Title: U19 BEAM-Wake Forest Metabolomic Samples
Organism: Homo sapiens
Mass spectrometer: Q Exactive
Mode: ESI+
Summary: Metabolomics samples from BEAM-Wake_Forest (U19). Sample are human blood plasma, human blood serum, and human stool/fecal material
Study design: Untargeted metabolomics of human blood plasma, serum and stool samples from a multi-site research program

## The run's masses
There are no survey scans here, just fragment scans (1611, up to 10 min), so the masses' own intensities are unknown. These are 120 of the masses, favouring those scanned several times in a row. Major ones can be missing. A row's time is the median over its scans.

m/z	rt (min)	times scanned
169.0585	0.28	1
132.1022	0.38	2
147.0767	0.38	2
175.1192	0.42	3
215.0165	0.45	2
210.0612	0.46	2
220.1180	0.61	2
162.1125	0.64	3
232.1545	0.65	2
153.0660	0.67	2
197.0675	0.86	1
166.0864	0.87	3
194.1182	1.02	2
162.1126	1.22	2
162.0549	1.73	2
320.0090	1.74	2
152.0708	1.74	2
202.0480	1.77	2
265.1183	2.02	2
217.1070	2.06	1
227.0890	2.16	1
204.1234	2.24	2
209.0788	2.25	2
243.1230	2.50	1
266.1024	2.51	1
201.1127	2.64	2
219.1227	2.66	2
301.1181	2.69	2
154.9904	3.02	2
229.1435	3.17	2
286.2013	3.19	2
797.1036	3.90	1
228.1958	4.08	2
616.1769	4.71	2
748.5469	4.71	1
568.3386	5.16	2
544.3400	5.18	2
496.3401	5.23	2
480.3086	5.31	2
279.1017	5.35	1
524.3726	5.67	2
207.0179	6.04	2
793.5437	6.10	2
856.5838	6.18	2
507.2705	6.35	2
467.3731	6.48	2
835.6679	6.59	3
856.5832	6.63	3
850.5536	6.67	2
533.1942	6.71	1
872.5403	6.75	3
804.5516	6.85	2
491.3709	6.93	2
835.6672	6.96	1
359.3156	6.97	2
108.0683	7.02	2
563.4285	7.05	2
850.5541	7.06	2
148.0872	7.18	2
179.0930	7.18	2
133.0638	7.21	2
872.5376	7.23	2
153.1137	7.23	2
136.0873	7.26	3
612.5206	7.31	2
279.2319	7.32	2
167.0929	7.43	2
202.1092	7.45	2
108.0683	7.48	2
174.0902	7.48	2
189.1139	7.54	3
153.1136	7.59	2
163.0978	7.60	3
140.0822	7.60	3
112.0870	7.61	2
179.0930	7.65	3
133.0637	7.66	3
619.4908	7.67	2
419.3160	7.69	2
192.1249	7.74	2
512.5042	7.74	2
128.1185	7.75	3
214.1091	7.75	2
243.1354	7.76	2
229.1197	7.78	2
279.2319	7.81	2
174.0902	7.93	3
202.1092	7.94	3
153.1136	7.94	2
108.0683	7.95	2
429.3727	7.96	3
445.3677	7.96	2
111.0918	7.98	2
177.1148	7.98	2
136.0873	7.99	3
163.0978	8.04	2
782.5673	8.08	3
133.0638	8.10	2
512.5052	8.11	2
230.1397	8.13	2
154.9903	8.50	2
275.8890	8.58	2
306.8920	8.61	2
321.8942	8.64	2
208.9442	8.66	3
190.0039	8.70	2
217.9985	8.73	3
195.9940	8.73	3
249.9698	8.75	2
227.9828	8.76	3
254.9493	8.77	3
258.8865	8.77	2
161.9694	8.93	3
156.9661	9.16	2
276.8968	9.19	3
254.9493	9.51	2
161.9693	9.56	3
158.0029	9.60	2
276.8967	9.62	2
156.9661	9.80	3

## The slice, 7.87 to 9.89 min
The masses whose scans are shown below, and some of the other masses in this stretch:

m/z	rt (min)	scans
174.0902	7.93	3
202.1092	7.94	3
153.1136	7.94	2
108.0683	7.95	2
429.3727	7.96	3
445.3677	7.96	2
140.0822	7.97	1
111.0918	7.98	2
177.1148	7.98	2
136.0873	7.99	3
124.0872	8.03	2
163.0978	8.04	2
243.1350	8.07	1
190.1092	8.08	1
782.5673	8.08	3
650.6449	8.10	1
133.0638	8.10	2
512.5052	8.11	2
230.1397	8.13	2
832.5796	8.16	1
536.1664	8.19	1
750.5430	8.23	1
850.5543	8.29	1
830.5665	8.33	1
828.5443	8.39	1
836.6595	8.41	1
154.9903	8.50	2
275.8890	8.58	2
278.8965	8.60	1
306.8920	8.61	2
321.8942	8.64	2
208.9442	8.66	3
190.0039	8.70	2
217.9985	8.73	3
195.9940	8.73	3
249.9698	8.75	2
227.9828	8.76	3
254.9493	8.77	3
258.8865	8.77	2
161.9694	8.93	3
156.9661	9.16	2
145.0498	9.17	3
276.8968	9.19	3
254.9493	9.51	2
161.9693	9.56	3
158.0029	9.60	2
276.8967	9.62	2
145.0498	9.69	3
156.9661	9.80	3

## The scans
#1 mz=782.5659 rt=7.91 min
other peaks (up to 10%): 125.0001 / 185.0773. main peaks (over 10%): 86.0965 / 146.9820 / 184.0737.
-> Composition C42H82NNaO8P+; not identified further. (p = 0.95).
Peak assignments:
  146.9820 C2H5NaO4P+
  86.0965 C5H12N+

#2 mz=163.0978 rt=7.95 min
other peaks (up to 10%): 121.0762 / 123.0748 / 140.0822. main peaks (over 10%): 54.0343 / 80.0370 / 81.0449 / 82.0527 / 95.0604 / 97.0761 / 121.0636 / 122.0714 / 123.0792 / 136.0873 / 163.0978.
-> Composition C8H11N4+; not identified further. (p = 1.00).
Peak assignments:
  163.0978 C8H11N4+ precursor
  136.0873 C7H10N3+ loss of HCN
  123.0792 C6H9N3+•
  122.0714 C6H8N3+ loss of C2H3N
  121.0762 C7H9N2+ loss of CH2N2
  121.0636 C6H7N3+•
  97.0761 C5H9N2+ loss of C3H2N2
  95.0604 C5H7N2+ loss of C3H4N2
  81.0449 C4H5N2+ loss of C4H6N2
  80.0370 C4H4N2+•
  54.0343 C3H4N+

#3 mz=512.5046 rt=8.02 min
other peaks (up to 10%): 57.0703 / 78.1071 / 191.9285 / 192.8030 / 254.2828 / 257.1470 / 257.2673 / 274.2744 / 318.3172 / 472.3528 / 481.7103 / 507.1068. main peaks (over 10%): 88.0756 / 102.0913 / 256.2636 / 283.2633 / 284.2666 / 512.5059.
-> Composition C32H66NO3+; not identified further. (p = 0.99).
Peak assignments:
  512.5059 C32H66NO3+ precursor
  283.2633 C18H35O2+
  274.2744 C16H36NO2+
  256.2636 C16H34NO+
  102.0913 C5H12NO+
  88.0756 C4H10NO+
  57.0703 C4H9+

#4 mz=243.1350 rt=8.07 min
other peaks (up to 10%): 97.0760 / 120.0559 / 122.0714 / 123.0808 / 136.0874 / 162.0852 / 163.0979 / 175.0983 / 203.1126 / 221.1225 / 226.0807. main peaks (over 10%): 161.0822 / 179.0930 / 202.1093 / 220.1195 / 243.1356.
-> Composition C12H15N6+; not identified further. This ion alone may not settle the call. (p = 0.96).
Peak assignments:
  243.1356 C12H15N6+ precursor
  202.1093 C10H12N5+ loss of C2H3N
  175.0983 C9H11N4+ loss of C3H4N2
  163.0979 C8H11N4+ loss of C4H4N2
  161.0822 C8H9N4+ loss of C4H6N2
  136.0874 C7H10N3+
  122.0714 C6H8N3+
  120.0559 C6H6N3+
  97.0760 C5H9N2+

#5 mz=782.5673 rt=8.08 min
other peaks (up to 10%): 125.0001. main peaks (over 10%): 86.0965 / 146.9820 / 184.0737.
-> Composition C42H82NNaO8P+; not identified further. (p = 0.95).
Peak assignments:
  146.9820 C2H5NaO4P+
  86.0965 C5H12N+

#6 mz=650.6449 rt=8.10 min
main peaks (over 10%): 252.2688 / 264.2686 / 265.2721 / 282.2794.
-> Fragments are those of a ceramide. Mass fits Cer 18:1;O2/24:0, C42H83NO3, as [M+H]+.
Peak assignments:
  282.2794 C18H36NO+
  264.2686 C18H34N+
  252.2688 C17H34N+

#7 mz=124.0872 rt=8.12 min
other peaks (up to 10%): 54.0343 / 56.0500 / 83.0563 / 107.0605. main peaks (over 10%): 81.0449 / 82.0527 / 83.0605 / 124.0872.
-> Composition C6H10N3+; not identified further. (p = 1.00).
Peak assignments:
  124.0872 C6H10N3+ precursor
  107.0605 C6H7N2+ loss of NH3
  83.0605 C4H7N2+ loss of C2H3N
  81.0449 C4H5N2+ loss of C2H5N
  56.0500 C3H6N+ loss of C3H4N2
  54.0343 C3H4N+ loss of C3H6N2

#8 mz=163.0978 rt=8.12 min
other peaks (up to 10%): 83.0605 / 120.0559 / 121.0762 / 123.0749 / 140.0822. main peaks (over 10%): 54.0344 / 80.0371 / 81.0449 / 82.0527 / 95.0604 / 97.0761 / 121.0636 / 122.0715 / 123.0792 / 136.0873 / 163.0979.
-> Composition C8H11N4+; not identified further. (p = 1.00).
Peak assignments:
  163.0979 C8H11N4+ precursor
  136.0873 C7H10N3+ loss of HCN
  123.0792 C6H9N3+•
  122.0715 C6H8N3+ loss of C2H3N
  121.0762 C7H9N2+ loss of CH2N2
  121.0636 C6H7N3+•
  120.0559 C6H6N3+ loss of C2H5N
  97.0761 C5H9N2+ loss of C3H2N2
  95.0604 C5H7N2+ loss of C3H4N2
  83.0605 C4H7N2+ loss of C4H4N2
  81.0449 C4H5N2+ loss of C4H6N2
  80.0371 C4H4N2+•
  54.0344 C3H4N+

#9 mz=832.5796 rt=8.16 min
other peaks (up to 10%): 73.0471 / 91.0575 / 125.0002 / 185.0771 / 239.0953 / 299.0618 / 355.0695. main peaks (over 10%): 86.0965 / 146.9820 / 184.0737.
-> Ion formula probably C46H84NNaO8P+. (p = 0.81).
Peak assignments:
  146.9820 C2H5NaO4P+
  86.0965 C5H12N+

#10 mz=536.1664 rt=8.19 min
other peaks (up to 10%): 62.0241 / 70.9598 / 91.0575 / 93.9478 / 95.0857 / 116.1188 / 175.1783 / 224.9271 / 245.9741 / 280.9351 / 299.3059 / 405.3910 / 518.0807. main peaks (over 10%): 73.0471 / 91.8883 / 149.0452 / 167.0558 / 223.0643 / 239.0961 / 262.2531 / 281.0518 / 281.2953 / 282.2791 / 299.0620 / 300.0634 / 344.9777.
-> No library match. No confident formula. Low-mass fragments fit 116.1188 C5H14N3+, 95.0857 C7H11+.

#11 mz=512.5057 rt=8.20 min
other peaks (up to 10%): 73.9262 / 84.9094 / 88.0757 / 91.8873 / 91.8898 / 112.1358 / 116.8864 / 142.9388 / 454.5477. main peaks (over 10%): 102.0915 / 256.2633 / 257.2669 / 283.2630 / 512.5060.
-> Composition C32H66NO3+; not identified further. (p = 0.99).
Peak assignments:
  512.5060 C32H66NO3+ precursor
  283.2630 C18H35O2+
  256.2633 C16H34NO+
  102.0915 C5H12NO+
  88.0757 C4H10NO+

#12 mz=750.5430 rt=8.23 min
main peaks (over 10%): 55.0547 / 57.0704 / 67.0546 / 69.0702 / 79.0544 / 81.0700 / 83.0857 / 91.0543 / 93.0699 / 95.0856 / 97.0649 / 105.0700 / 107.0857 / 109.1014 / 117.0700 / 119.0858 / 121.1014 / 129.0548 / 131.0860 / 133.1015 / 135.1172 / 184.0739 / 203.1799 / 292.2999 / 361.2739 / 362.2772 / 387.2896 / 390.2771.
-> Level 3: C43H76NO7P | [M+H]+ | PE O-38:6 or isomer. Sum composition; the individual chains are not resolved.
Peak assignments:
  390.2771 C20H41NO4P+
  387.2896 C25H39O3+
  361.2739 C23H37O3+
  292.2999 C20H38N+
  203.1799 C15H23+
  135.1172 C10H15+
  133.1015 C10H13+
  131.0860 C10H11+
  129.0548 C6H9O3+
  121.1014 C9H13+
  119.0858 C9H11+
  117.0700 C9H9+
  109.1014 C8H13+
  107.0857 C8H11+
  105.0700 C8H9+
  97.0649 C6H9O+
  95.0856 C7H11+
  93.0699 C7H9+
  91.0543 C7H7+
  83.0857 C6H11+
  81.0700 C6H9+
  79.0544 C6H7+
  67.0546 C5H7+

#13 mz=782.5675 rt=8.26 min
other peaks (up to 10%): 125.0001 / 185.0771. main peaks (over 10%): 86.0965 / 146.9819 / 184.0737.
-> Composition C42H82NNaO8P+; not identified further. (p = 0.95).
Peak assignments:
  146.9819 C2H5NaO4P+
  86.0965 C5H12N+

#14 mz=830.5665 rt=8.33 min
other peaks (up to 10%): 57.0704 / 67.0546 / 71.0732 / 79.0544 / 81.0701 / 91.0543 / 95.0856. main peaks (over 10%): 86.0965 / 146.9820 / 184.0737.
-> Likely formula C46H82NO8P ([M+Na]+, ion C46H82NNaO8P+). (p = 0.74).
Peak assignments:
  146.9820 C2H5NaO4P+
  95.0856 C7H11+
  91.0543 C7H7+
  86.0965 C5H12N+
  81.0701 C6H9+
  79.0544 C6H7+
  67.0546 C5H7+
  57.0704 C4H9+

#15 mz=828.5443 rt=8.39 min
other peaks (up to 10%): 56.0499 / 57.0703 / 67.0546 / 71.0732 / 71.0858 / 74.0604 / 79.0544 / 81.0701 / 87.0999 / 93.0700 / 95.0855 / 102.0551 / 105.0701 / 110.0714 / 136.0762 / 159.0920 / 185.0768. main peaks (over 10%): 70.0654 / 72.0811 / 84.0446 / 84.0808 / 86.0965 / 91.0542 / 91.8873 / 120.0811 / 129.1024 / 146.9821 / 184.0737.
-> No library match. No confident formula. Low-mass fragments fit 159.0920 C10H11N2+, 136.0762 C8H10NO+, 129.1024 C6H13N2O+, 120.0811 C8H10N+, 110.0714 C5H8N3+, 105.0701 C8H9+, 93.0700 C7H9+, 91.0542 C7H7+, 86.0965 C5H12N+, 84.0808 C5H10N+, 84.0446 C4H6NO+, 81.0701 C6H9+, 79.0544 C6H7+, 74.0604 C3H8NO+, 72.0811 C4H10N+, 70.0654 C4H8N+, 67.0546 C5H7+, 57.0703 C4H9+, 56.0499 C3H6N+. Often a marker: 120.0811 (phenylalanine immonium), 84.0808 (lysine or pipecolate immonium), 70.0654 (proline immonium); isomers are possible.

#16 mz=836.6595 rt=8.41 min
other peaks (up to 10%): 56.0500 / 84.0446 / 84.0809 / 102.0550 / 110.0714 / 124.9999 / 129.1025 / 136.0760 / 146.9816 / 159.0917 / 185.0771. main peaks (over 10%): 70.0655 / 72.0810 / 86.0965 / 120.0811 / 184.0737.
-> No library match. No confident formula. Low-mass fragments fit 159.0917 C10H11N2+, 136.0760 C8H10NO+, 129.1025 C6H13N2O+, 120.0811 C8H10N+, 86.0965 C5H12N+, 84.0809 C5H10N+, 84.0446 C4H6NO+, 72.0810 C4H10N+, 70.0655 C4H8N+, 56.0500 C3H6N+. Often a marker: 70.0655 (proline immonium); isomers are possible.

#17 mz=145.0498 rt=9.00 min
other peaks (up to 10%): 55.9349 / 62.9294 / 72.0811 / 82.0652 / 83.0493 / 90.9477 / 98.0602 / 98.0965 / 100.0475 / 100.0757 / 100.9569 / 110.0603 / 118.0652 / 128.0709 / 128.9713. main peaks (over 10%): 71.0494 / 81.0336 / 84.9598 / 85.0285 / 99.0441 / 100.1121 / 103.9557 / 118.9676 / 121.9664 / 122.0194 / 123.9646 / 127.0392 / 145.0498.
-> Composition C6H9O4+; not identified further. (p = 1.00).
Peak assignments:
  145.0498 C6H9O4+ precursor
  127.0392 C6H7O3+ loss of H2O
  99.0441 C5H7O2+ loss of CH2O2
  85.0285 C4H5O2+ loss of C2H4O2
  83.0493 C5H7O+ loss of CH2O3
  81.0336 C5H5O+ loss of CH2O2 + H2O
  71.0494 C4H7O+ loss of C2H2O3

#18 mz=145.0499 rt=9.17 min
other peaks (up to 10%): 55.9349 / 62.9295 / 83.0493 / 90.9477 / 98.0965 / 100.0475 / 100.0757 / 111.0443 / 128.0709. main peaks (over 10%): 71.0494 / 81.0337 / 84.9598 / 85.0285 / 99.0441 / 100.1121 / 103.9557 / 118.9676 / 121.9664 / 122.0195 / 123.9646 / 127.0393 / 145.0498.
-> Composition C6H9O4+; not identified further. (p = 1.00).
Peak assignments:
  145.0498 C6H9O4+ precursor
  127.0393 C6H7O3+ loss of H2O
  99.0441 C5H7O2+ loss of CH2O2
  85.0285 C4H5O2+ loss of C2H4O2
  83.0493 C5H7O+ loss of CH2O3
  81.0337 C5H5O+ loss of CH2O2 + H2O
  71.0494 C4H7O+ loss of C2H2O3

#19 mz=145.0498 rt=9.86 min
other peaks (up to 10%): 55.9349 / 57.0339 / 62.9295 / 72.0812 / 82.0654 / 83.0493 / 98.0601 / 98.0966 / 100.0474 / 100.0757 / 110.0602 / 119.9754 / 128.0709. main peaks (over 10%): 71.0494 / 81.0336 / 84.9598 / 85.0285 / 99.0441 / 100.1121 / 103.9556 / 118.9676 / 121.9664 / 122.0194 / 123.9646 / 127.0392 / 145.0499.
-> Composition C6H9O4+; not identified further. (p = 1.00).
Peak assignments:
  145.0499 C6H9O4+ precursor
  127.0392 C6H7O3+ loss of H2O
  99.0441 C5H7O2+ loss of CH2O2
  85.0285 C4H5O2+ loss of C2H4O2
  83.0493 C5H7O+ loss of CH2O3
  81.0336 C5H5O+ loss of CH2O2 + H2O
  71.0494 C4H7O+ loss of C2H2O3
  57.0339 C3H5O+ loss of C3H4O3

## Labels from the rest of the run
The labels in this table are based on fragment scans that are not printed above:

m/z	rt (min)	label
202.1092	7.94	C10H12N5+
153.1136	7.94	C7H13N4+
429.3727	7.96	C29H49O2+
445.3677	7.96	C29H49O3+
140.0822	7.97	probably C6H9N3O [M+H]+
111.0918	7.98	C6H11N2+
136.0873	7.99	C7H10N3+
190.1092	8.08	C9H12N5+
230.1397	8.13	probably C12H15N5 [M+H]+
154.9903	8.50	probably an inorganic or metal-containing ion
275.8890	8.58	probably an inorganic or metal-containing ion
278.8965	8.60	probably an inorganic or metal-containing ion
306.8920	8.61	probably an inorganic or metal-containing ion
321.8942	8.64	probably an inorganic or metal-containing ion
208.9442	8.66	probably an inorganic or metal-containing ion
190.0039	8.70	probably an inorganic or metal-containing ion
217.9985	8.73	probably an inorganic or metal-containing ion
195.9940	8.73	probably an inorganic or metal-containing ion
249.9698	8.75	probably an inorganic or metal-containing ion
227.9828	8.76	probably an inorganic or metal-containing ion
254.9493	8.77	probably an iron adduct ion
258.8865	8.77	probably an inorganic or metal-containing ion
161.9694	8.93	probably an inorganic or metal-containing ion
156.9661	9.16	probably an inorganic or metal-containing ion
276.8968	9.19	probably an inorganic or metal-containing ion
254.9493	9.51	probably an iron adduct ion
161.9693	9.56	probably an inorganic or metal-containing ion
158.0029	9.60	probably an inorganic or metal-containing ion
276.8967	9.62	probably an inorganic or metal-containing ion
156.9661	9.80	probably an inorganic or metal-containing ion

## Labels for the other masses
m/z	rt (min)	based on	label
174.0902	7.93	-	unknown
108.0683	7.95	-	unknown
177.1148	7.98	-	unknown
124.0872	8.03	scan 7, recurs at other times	C6H10N3+ (perhaps background, or a peak's tail)
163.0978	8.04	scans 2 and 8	C8H11N4+
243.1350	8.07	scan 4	probably C12H15N6+
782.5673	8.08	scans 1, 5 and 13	C42H82NNaO8P+
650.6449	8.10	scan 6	Cer 18:1;O2/24:0, C42H83NO3 [M+H]+
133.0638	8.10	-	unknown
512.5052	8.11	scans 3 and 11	C32H66NO3+
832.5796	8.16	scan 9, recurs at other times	tentatively C46H84NNaO8P+ (perhaps background, or a peak's tail)
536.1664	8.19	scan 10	unknown
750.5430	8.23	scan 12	tentatively PE O-38:6 or an isomer, C43H76NO7P [M+H]+
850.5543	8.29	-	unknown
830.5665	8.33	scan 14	probably C46H82NO8P [M+Na]+
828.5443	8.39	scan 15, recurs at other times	unknown (perhaps background, or a peak's tail)
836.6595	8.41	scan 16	unknown
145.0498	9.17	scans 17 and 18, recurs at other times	C6H9O4+ (perhaps background, or a peak's tail)
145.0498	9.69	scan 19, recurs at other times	C6H9O4+ (perhaps background, or a peak's tail)